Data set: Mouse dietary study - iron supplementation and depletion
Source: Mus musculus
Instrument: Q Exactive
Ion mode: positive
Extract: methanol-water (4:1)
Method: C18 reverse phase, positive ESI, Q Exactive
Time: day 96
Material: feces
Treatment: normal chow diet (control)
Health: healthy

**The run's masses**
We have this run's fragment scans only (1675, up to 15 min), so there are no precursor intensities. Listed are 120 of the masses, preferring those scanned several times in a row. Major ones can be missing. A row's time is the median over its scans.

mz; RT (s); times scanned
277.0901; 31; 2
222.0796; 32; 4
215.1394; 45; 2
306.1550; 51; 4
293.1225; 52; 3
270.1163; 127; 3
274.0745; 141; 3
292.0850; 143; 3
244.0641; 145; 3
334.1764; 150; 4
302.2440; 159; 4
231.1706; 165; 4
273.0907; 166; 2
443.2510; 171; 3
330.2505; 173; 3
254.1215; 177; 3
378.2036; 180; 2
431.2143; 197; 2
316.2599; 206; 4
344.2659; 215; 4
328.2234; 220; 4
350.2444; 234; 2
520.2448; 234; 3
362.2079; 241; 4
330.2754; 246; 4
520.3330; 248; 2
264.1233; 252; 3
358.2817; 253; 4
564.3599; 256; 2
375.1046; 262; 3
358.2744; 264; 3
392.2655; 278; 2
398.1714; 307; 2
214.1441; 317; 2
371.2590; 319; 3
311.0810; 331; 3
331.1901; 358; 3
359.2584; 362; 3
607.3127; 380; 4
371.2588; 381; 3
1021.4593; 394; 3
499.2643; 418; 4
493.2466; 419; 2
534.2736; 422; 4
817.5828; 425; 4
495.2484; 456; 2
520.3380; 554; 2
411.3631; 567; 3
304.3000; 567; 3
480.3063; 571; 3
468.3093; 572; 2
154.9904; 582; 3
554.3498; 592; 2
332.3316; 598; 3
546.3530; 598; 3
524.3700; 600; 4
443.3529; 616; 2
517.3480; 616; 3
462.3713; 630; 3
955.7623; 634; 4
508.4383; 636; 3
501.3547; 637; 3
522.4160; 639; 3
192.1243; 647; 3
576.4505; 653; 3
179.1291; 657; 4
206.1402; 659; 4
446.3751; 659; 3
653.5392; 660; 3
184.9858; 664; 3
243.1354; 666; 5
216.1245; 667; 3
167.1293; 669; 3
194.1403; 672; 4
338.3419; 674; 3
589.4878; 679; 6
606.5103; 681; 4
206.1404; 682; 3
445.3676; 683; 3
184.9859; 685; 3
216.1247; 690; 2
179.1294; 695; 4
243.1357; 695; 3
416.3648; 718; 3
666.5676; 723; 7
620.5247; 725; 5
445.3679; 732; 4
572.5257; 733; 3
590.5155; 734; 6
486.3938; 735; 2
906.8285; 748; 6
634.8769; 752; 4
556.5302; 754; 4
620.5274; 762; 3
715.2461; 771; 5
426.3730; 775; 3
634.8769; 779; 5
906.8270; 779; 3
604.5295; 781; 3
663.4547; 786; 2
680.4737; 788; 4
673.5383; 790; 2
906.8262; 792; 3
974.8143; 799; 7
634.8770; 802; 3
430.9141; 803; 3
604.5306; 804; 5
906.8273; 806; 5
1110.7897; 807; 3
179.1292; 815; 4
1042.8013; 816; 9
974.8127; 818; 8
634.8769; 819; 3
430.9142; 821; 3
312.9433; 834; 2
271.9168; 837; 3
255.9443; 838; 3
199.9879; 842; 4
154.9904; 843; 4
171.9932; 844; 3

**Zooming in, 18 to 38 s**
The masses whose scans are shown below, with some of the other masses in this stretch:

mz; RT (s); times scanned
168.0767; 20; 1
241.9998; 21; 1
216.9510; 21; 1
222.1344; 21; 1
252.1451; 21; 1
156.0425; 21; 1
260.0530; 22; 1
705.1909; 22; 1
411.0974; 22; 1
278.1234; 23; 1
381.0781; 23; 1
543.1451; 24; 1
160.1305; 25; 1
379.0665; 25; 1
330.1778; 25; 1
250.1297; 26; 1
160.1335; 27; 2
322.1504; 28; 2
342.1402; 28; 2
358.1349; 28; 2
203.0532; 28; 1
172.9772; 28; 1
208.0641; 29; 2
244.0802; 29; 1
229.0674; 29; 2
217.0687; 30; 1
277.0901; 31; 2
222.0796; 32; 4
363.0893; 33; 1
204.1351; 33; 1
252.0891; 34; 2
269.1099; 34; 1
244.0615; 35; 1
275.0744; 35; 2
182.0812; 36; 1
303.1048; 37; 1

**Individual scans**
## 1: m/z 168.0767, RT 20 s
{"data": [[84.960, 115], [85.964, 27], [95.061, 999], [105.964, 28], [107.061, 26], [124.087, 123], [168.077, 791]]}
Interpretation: [M+H]+ of C7H9N3O2, probably Spinacine, O=C(O)C1Cc2[nH]cnc2CN1. (p = 0.85). Class: Carboxylic acids and derivatives.
Peak assignments:
168.077 C7H10N3O2+ precursor
124.087 C6H10N3+ loss of CO2
95.061 C5H7N2+ loss of C2H3NO2
Candidates for C7H9N3O2 [M+H]+, with the chance of each:
Spinacine, O=C(O)C1Cc2[nH]cnc2CN1: 85%
not listed: 15%

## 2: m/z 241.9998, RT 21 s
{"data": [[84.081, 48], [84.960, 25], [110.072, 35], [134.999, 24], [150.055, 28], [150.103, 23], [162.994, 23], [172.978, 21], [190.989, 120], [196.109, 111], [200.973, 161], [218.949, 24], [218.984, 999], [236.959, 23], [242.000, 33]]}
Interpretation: Likely inorganic or metal-containing ion. (p = 0.80)

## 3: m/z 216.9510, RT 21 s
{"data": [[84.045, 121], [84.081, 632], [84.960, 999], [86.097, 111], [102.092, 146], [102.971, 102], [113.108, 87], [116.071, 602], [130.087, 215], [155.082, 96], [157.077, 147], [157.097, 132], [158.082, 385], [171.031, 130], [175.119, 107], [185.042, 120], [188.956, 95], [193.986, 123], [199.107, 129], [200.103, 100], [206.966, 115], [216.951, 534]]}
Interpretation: Likely inorganic or metal-containing ion. A better scan would help confirm this. (p = 0.78)

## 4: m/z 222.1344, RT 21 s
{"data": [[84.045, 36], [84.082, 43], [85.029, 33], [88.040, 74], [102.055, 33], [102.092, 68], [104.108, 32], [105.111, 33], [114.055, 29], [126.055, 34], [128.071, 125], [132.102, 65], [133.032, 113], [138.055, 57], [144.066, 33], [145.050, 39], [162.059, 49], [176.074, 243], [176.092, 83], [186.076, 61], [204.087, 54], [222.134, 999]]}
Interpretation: Neutral losses: C2H6O to 176.092. Fragments with one fitting formula: 132.102 C6H14NO2+, 104.108 C5H14NO+, 102.092 C5H12NO+, 102.055 C4H8NO2+, 88.040 C3H6NO2+, 84.082 C5H10N+. Possible markers: 84.082 (lysine or pipecolate immonium). No formula scored well. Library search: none.

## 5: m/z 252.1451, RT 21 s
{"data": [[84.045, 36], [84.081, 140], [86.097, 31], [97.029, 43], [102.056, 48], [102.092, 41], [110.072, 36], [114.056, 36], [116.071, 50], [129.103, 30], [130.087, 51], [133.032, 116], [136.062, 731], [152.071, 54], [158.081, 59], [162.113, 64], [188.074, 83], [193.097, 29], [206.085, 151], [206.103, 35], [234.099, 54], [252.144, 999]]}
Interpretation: Fragments with one fitting formula: 162.113 C7H16NO3+, 136.062 C5H6N5+, 130.087 C6H12NO2+, 116.071 C5H10NO2+, 102.092 C5H12NO+, 102.056 C4H8NO2+, 84.081 C5H10N+. Possible markers: 136.062 (protonated adenine), 84.081 (lysine or pipecolate immonium). Tentative formulas, best first: C11H18N5O2+, score 0.44. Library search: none.

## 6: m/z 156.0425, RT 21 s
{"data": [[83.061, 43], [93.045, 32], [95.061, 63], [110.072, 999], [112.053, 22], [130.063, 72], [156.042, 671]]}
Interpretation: No formula scored well. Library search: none.

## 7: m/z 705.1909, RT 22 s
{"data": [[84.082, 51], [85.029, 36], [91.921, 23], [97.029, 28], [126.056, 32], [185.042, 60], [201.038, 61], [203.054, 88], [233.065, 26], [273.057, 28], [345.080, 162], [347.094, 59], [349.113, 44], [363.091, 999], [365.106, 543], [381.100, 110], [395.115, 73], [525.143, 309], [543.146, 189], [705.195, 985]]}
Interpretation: Fragments with one fitting formula: 84.082 C5H10N+. Tentative formulas, best first: C33H34N2NaO14+, score 0.39. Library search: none.

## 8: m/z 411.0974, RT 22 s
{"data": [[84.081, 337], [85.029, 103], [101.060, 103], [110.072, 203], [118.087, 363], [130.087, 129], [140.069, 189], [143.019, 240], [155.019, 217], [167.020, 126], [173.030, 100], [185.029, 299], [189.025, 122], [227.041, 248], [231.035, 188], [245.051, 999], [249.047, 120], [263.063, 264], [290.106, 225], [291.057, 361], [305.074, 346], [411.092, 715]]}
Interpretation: Neutral losses: C6H12O6 to 231.035. Fragments with one fitting formula: 130.087 C6H12NO2+, 118.087 C5H12NO2+, 110.072 C5H8N3+, 101.060 C5H9O2+, 85.029 C4H5O2+, 84.081 C5H10N+. Possible markers: 110.072 (histidine immonium), 84.081 (lysine or pipecolate immonium). No formula scored well. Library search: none.

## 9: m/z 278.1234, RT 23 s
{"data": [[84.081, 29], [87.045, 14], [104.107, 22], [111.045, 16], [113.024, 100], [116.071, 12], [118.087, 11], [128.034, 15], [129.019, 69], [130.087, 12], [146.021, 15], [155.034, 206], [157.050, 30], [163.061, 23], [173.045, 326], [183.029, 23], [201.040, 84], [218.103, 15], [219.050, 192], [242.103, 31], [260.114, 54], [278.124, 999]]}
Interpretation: Tentatively C[N+](C)(C)CCOC(=O)CC(O)(CC(=O)O)C(=O)O (C11H20NO7, [M]+). (p = 0.58).
Peak assignments:
278.124 C11H20NO7+ precursor
260.114 C11H18NO6+ loss of H2O
242.103 C11H16NO5+ loss of 2 H2O
219.050 C8H11O7+ loss of C3H9N
218.103 C9H16NO5+ loss of C2H4O2
201.040 C8H9O6+
183.029 C8H7O5+
173.045 C7H9O5+ loss of C4H11NO2
163.061 C6H11O5+ loss of C5H9NO2
157.050 C7H9O4+ loss of C4H11NO3
129.019 C5H5O4+ loss of C6H15NO3
128.034 C5H6NO3+ loss of C6H14O4
113.024 C5H5O3+ loss of C6H15NO4
111.045 C6H7O2+ loss of C5H13NO5
104.107 C5H14NO+ loss of C6H6O6
87.045 C4H7O2+ loss of C7H13NO5
84.081 C5H10N+ loss of C6H10O7
Candidates for C11H20NO7 [M]+, with the chance of each:
C[N+](C)(C)CCOC(=O)CC(O)(CC(=O)O)C(=O)O: 58%
C[N+](C)(C)CCOC(=O)C(O)(CC(=O)O)CC(=O)O: 12%
C[N+](C)(C)CCOC(=O)CC(C(=O)O)C(O)C(=O)O: 6%
not listed: 24%

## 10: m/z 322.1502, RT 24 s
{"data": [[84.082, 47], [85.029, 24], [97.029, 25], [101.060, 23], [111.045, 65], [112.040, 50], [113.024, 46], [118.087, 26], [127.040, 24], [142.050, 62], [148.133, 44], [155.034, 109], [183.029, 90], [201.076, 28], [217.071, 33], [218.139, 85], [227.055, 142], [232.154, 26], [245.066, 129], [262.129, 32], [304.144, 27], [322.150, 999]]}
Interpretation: Tentative composition C13H24NO8+. A better scan would help confirm this. (p = 0.70).
Peak assignments:
322.150 C13H24NO8+ precursor
262.129 C11H20NO6+ loss of C2H4O2
245.066 C10H13O7+
232.154 C11H22NO4+ loss of C2H2O4
227.055 C10H11O6+
218.139 C10H20NO4+ loss of C3H4O4
217.071 C9H13O6+ loss of C4H11NO2
201.076 C9H13O5+ loss of C4H11NO3
155.034 C7H7O4+
148.133 C7H18NO2+ loss of C6H6O6
142.050 C6H8NO3+ loss of C7H16O5
127.040 C6H7O3+ loss of C7H17NO5
118.087 C5H12NO2+
113.024 C5H5O3+
112.040 C5H6NO2+
111.045 C6H7O2+
101.060 C5H9O2+
97.029 C5H5O2+
85.029 C4H5O2+
84.082 C5H10N+

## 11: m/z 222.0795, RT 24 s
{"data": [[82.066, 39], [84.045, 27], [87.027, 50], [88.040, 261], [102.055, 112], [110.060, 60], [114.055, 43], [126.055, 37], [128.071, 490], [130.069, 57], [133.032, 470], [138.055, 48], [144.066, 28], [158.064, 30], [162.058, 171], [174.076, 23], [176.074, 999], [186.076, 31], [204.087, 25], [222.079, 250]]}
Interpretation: C8H16NO4S+; most likely C8H15NO4S as [M+H]+. No structure assigned. (p = 1.00). Class: Carboxylic acids and derivatives.
Peak assignments:
222.079 C8H16NO4S+ precursor
176.074 C7H14NO2S+ loss of CH2O2
162.058 C6H12NO2S+ loss of C2H4O2
138.055 C7H8NO2+
133.032 C5H9O2S+ loss of C3H7NO2
130.069 C6H12NS+ loss of C2H4O4
128.071 C6H10NO2+ loss of C2H6O2S
114.055 C5H8NO2+ loss of C3H8O2S
110.060 C6H8NO+
102.055 C4H8NO2+ loss of C4H8O2S
88.040 C3H6NO2+ loss of C5H10O2S
87.027 C4H7S+ loss of C4H9NO4
Candidates for C8H15NO4S [M+H]+, with the chance of each:
2-(1-carboxyethylamino)-4-methylsulfanylbutanoic acid, CSCCC(NC(C)C(=O)O)C(=O)O: 50%
not listed: 50%

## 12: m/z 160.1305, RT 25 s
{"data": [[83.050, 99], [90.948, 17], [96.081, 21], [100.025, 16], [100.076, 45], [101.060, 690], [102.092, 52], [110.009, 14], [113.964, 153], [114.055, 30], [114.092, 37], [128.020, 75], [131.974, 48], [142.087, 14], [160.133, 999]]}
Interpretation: The ion is C8H18NO2+. (p = 0.92).
Peak assignments:
160.133 C8H18NO2+ precursor
114.092 C6H12NO+ loss of C2H6O
102.092 C5H12NO+ loss of C3H6O
101.060 C5H9O2+ loss of C3H9N
100.076 C5H10NO+ loss of C3H8O
83.050 C5H7O+

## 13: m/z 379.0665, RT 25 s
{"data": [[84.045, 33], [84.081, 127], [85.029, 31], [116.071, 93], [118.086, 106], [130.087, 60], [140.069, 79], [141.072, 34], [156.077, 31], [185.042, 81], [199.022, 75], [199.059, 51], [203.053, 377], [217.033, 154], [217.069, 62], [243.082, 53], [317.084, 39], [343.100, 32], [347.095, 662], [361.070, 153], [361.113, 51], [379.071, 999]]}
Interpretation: Fragments with one fitting formula: 130.087 C6H12NO2+, 118.086 C5H12NO2+, 116.071 C5H10NO2+, 84.081 C5H10N+. Possible markers: 84.081 (lysine or pipecolate immonium). No formula scored well. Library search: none.

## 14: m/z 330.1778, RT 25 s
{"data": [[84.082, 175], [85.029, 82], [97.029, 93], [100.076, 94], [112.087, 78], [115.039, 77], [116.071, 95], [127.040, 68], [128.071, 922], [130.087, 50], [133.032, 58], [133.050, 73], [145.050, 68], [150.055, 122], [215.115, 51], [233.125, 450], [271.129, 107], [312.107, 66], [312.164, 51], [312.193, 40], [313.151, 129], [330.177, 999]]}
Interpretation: C13H24N5O5+; most likely C13H23N5O5 as [M+H]+. No structure assigned. (p = 0.99). Class: Carboxylic acids and derivatives.
Peak assignments:
330.177 C13H24N5O5+ precursor
313.151 C13H21N4O5+ loss of NH3
233.125 C8H17N4O4+ loss of C5H7NO
215.115 C8H15N4O3+ loss of C5H9NO2
150.055 C8H8NO2+ loss of C5H16N4O3
145.050 C6H9O4+ loss of C7H15N5O
133.050 C5H9O4+ loss of C8H15N5O
130.087 C6H12NO2+
128.071 C6H10NO2+
127.040 C6H7O3+
116.071 C5H10NO2+
115.039 C5H7O3+
112.087 C5H10N3+
100.076 C5H10NO+
97.029 C5H5O2+
85.029 C4H5O2+
84.082 C5H10N+

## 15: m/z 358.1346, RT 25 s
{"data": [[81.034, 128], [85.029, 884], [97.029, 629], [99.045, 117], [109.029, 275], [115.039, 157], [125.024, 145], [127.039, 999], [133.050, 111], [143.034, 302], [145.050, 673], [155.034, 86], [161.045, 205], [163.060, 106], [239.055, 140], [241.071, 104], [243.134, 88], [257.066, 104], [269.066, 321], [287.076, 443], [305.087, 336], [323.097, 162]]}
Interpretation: C12H24NO11+; most likely C12H20O11 as [M+NH4]+. No structure assigned. (p = 0.99).
Peak assignments:
323.097 C12H19O10+ loss of H2O + NH3
305.087 C12H17O9+ loss of 2 H2O + NH3
287.076 C12H15O8+
269.066 C12H13O7+
257.066 C11H13O7+
241.071 C11H13O6+
239.055 C11H11O6+
163.060 C6H11O5+ loss of C6H13NO6
161.045 C6H9O5+ loss of C6H15NO6
155.034 C7H7O4+
145.050 C6H9O4+
143.034 C6H7O4+
133.050 C5H9O4+
127.039 C6H7O3+
125.024 C6H5O3+
115.039 C5H7O3+
109.029 C6H5O2+
99.045 C5H7O2+
97.029 C5H5O2+
85.029 C4H5O2+
81.034 C5H5O+

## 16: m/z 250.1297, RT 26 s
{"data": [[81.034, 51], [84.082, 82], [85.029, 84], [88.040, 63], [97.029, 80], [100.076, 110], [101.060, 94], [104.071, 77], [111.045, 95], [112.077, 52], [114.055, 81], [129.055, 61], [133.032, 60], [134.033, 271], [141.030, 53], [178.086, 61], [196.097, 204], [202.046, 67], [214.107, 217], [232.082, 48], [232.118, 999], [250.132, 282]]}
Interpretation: C10H20NO6+; most likely C10H19NO6 as [M+H]+. No structure assigned. (p = 0.93).
Peak assignments:
250.132 C10H20NO6+ precursor
232.118 C10H18NO5+ loss of H2O
214.107 C10H16NO4+ loss of 2 H2O
196.097 C10H14NO3+ loss of 3 H2O
178.086 C10H12NO2+
129.055 C6H9O3+ loss of C4H11NO3
114.055 C5H8NO2+ loss of C5H12O4
112.077 C6H10NO+ loss of C4H10O5
111.045 C6H7O2+
104.071 C4H10NO2+ loss of C6H10O4
101.060 C5H9O2+ loss of C5H11NO4
100.076 C5H10NO+ loss of C5H10O5
97.029 C5H5O2+
88.040 C3H6NO2+ loss of C7H14O4
85.029 C4H5O2+ loss of C6H15NO4
84.082 C5H10N+ loss of C5H10O6
81.034 C5H5O+
Candidates for C10H19NO6 [M+H]+, with the chance of each:
O=C(O)CCCCNCC1(O)OCC(O)C1O: 22%
O=C(O)CCCCNCC(=O)C(O)C(O)CO (in silico): 7%
not listed: 71%

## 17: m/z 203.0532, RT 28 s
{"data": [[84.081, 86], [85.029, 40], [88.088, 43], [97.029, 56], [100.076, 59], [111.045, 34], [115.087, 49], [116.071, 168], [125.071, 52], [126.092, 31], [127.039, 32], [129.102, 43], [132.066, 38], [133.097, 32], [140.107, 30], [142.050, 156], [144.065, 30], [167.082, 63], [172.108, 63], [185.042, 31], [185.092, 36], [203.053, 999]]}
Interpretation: Neutral losses: H2O to 185.042. No formula scored well. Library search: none.

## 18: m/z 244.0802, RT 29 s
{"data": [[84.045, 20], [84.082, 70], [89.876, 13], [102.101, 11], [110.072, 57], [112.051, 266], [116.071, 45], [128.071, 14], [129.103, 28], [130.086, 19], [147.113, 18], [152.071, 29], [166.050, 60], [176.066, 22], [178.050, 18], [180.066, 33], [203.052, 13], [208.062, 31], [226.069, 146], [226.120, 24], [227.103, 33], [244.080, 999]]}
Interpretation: C8H15NNaO6+; most likely C8H15NO6 as [M+Na]+. No structure assigned.

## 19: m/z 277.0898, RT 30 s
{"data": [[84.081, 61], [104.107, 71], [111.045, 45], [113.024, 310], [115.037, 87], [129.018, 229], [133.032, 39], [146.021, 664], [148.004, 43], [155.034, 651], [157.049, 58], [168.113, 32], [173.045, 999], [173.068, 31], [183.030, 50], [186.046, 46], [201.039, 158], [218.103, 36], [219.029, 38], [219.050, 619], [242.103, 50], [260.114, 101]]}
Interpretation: C9H18NaO8+; most likely C9H18O8 as [M+Na]+. No structure assigned. A better scan would help confirm this. (p = 0.87).
Peak assignments:
173.045 C7H9O5+
157.049 C7H9O4+
155.034 C7H7O4+
129.018 C5H5O4+
115.037 C3H8NaO3+ loss of C6H10O5
113.024 C5H5O3+
111.045 C6H7O2+
Candidates for C9H18O8 [M+Na]+, with the chance of each:
OCC(O)COC1OC(CO)C(O)C(O)C1O: 35%
2-(alpha-galactosyl)glycerol, OCC(CO)OC1OC(CO)C(O)C(O)C1O: 17%
not listed: 48%

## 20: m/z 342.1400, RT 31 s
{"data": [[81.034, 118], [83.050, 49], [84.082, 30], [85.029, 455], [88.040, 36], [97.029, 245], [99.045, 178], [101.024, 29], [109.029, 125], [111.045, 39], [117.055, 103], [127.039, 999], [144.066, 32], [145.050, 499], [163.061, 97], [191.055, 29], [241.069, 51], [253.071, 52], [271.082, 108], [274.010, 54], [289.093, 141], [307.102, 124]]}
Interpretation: C12H24NO10+; most likely C12H20O10 as [M+NH4]+. No structure assigned. (p = 0.97).
Peak assignments:
307.102 C12H19O9+ loss of H2O + NH3
289.093 C12H17O8+ loss of 2 H2O + NH3
271.082 C12H15O7+
253.071 C12H13O6+
163.061 C6H11O5+ loss of C6H13NO5
145.050 C6H9O4+ loss of C6H15NO6
127.039 C6H7O3+
117.055 C5H9O3+
109.029 C6H5O2+
99.045 C5H7O2+
97.029 C5H5O2+
85.029 C4H5O2+
83.050 C5H7O+
81.034 C5H5O+

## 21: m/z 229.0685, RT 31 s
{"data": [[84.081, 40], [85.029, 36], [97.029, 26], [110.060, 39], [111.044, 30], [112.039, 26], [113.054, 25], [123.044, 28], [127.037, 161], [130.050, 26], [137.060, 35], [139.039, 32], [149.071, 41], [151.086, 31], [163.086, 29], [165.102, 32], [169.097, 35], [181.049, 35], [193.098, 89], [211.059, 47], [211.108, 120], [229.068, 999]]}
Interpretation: Neutral losses: H2O to 211.059. Fragments with one fitting formula: 112.039 C5H6NO2+, 110.060 C6H8NO+, 85.029 C4H5O2+. No formula scored well. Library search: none.

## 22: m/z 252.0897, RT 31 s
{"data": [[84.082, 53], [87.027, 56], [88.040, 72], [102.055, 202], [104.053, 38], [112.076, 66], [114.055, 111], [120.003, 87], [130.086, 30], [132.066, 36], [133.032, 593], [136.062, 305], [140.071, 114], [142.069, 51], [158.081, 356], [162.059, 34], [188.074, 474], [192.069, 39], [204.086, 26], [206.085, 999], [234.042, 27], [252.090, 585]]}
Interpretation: C9H18NO5S+; most likely C9H17NO5S as [M+H]+. No structure assigned. (p = 0.98). Class: Carboxylic acids and derivatives.
Peak assignments:
252.090 C9H18NO5S+ precursor
206.085 C8H16NO3S+ loss of CH2O2
188.074 C8H14NO2S+ loss of CH2O2 + H2O
158.081 C7H12NO3+ loss of C2H6O2S
142.069 C7H12NS+ loss of C2H6O5
140.071 C7H10NO2+
133.032 C5H9O2S+ loss of C4H9NO3
114.055 C5H8NO2+ loss of C4H10O3S
112.076 C6H10NO+ loss of C3H8O4S
102.055 C4H8NO2+ loss of C5H10O3S
88.040 C3H6NO2+ loss of C6H12O3S
87.027 C4H7S+ loss of C5H11NO5
84.082 C5H10N+ loss of C4H8O5S
Candidates for C9H17NO5S [M+H]+, with the chance of each:
CSCCC(NC(C(=O)O)C(C)O)C(=O)O (in silico): 15%
CSCCC(NC(CCO)C(=O)O)C(=O)O (in silico): 6%
not listed: 79%

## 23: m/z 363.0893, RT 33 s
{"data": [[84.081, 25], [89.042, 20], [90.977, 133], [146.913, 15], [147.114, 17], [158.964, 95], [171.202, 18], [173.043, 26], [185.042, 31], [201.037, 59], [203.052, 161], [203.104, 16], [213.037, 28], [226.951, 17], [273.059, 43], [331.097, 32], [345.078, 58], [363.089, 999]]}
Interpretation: Comes out with scan 15, and the two masses fit one molecule, C12H20O11, as [M+NH4]+ there and [M+Na]+ here. From this scan alone: Neutral losses: C6H10O5 to 201.037. Fragments with one fitting formula: 147.114 C6H15N2O2+, 84.081 C5H10N+. Possible markers: 84.081 (lysine or pipecolate immonium). No formula scored well. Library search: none.

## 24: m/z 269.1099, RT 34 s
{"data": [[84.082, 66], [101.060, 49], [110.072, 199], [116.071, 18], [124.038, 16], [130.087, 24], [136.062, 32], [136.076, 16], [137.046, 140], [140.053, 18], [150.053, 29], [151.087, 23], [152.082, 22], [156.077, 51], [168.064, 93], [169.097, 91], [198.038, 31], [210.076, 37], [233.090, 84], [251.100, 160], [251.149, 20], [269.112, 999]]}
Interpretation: Neutral losses: H2O to 251.100, 2 H2O to 233.090. Fragments with one fitting formula: 169.097 C8H13N2O2+, 136.062 C5H6N5+, 130.087 C6H12NO2+, 116.071 C5H10NO2+, 101.060 C5H9O2+, 84.082 C5H10N+. Possible markers: 136.062 (protonated adenine), 84.082 (lysine or pipecolate immonium). No formula scored well. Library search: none.

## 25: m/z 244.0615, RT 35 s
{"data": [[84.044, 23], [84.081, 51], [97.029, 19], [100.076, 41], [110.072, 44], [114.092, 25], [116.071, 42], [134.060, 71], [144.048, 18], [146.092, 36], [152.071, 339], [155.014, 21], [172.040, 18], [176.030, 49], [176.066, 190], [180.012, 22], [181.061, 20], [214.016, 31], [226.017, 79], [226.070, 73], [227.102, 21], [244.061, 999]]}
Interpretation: Elutes with scan 11, and the two masses fit one molecule, C8H15NO4S, as [M+H]+ there and [M+Na]+ here. The ion is then C8H15NNaO4S+.
Peak assignments:
244.061 C8H15NNaO4S+ precursor
172.040 C5H11NNaO2S+ loss of C3H4O2
155.014 C5H8NaO2S+ loss of C3H7NO2
152.071 C8H10NO2+
144.048 C6H10NOS+ loss of C2H5NaO3
134.060 C8H8NO+
116.071 C5H10NO2+ loss of C3H5NaO2S
114.092 C6H12NO+ loss of C2H3NaO3S
100.076 C5H10NO+ loss of C3H5NaO3S
97.029 C5H5O2+
84.081 C5H10N+ loss of C3H5NaO4S
84.044 C4H6NO+ loss of C4H9NaO3S

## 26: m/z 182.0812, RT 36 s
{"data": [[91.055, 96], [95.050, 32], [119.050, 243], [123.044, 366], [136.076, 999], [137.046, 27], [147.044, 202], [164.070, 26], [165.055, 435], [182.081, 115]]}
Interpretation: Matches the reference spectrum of Tyrosine. Formula C9H11NO3, ion [M+H]+, structure NC(Cc1ccc(O)cc1)C(=O)O. Class: Organic acids and derivatives > Carboxylic acids and derivatives.
Peak assignments:
182.081 C9H12NO3+ precursor
165.055 C9H9O3+ loss of NH3
147.044 C9H7O2+ loss of H2O + NH3
136.076 C8H10NO+ loss of CH2O2
123.044 C7H7O2+ loss of C2H5NO
119.050 C8H7O+ loss of CH5NO2
95.050 C6H7O+ loss of C3H5NO2
91.055 C7H7+ loss of C2H5NO3

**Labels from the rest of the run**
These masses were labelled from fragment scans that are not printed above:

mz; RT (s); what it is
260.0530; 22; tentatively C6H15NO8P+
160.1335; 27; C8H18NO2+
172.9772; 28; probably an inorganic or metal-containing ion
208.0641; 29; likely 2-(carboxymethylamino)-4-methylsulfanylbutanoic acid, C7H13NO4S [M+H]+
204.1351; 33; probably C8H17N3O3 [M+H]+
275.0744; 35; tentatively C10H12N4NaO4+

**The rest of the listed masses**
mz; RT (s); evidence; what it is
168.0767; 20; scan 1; likely Spinacine, C7H9N3O2 [M+H]+
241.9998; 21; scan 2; probably an inorganic or metal-containing ion
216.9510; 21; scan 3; probably an inorganic or metal-containing ion
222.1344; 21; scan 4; not assigned
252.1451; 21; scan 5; not assigned
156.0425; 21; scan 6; not assigned
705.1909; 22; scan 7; not assigned
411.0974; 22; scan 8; not assigned
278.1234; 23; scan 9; tentatively C[N+](C)(C)CCOC(=O)CC(O)(CC(=O)O)C(=O)O, C11H20NO7 [M]+
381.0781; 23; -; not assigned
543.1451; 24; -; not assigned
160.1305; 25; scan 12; C8H18NO2+
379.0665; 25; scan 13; not assigned
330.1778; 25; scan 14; probably C13H23N5O5 [M+H]+
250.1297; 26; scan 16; probably C10H19NO6 [M+H]+
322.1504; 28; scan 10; tentatively C13H24NO8+
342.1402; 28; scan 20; probably C12H20O10 [M+NH4]+
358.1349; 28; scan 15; probably C12H20O11 [M+NH4]+
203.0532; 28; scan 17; not assigned
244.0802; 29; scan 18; probably C8H15NO6 [M+Na]+
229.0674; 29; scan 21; not assigned
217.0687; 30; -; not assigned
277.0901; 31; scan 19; probably C9H18O8 [M+Na]+
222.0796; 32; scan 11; probably C8H15NO4S [M+H]+
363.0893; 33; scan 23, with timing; probably [M+Na]+ of the molecule that gives 358.1349 (C12H20O11)
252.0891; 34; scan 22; probably C9H17NO5S [M+H]+
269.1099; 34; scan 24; not assigned
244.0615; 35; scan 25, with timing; probably [M+Na]+ of the molecule that gives 222.0796 (C8H15NO4S)
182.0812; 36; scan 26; putatively Tyrosine, C9H11NO3 [M+H]+
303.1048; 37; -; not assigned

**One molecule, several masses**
- At 28 s, 2 masses probably come from one molecule, C12H20O11: 358.1349 [M+NH4]+ and 363.0893 [M+Na]+.
- At 32 s, 2 masses probably come from one molecule, C8H15NO4S: 222.0796 [M+H]+ and 244.0615 [M+Na]+.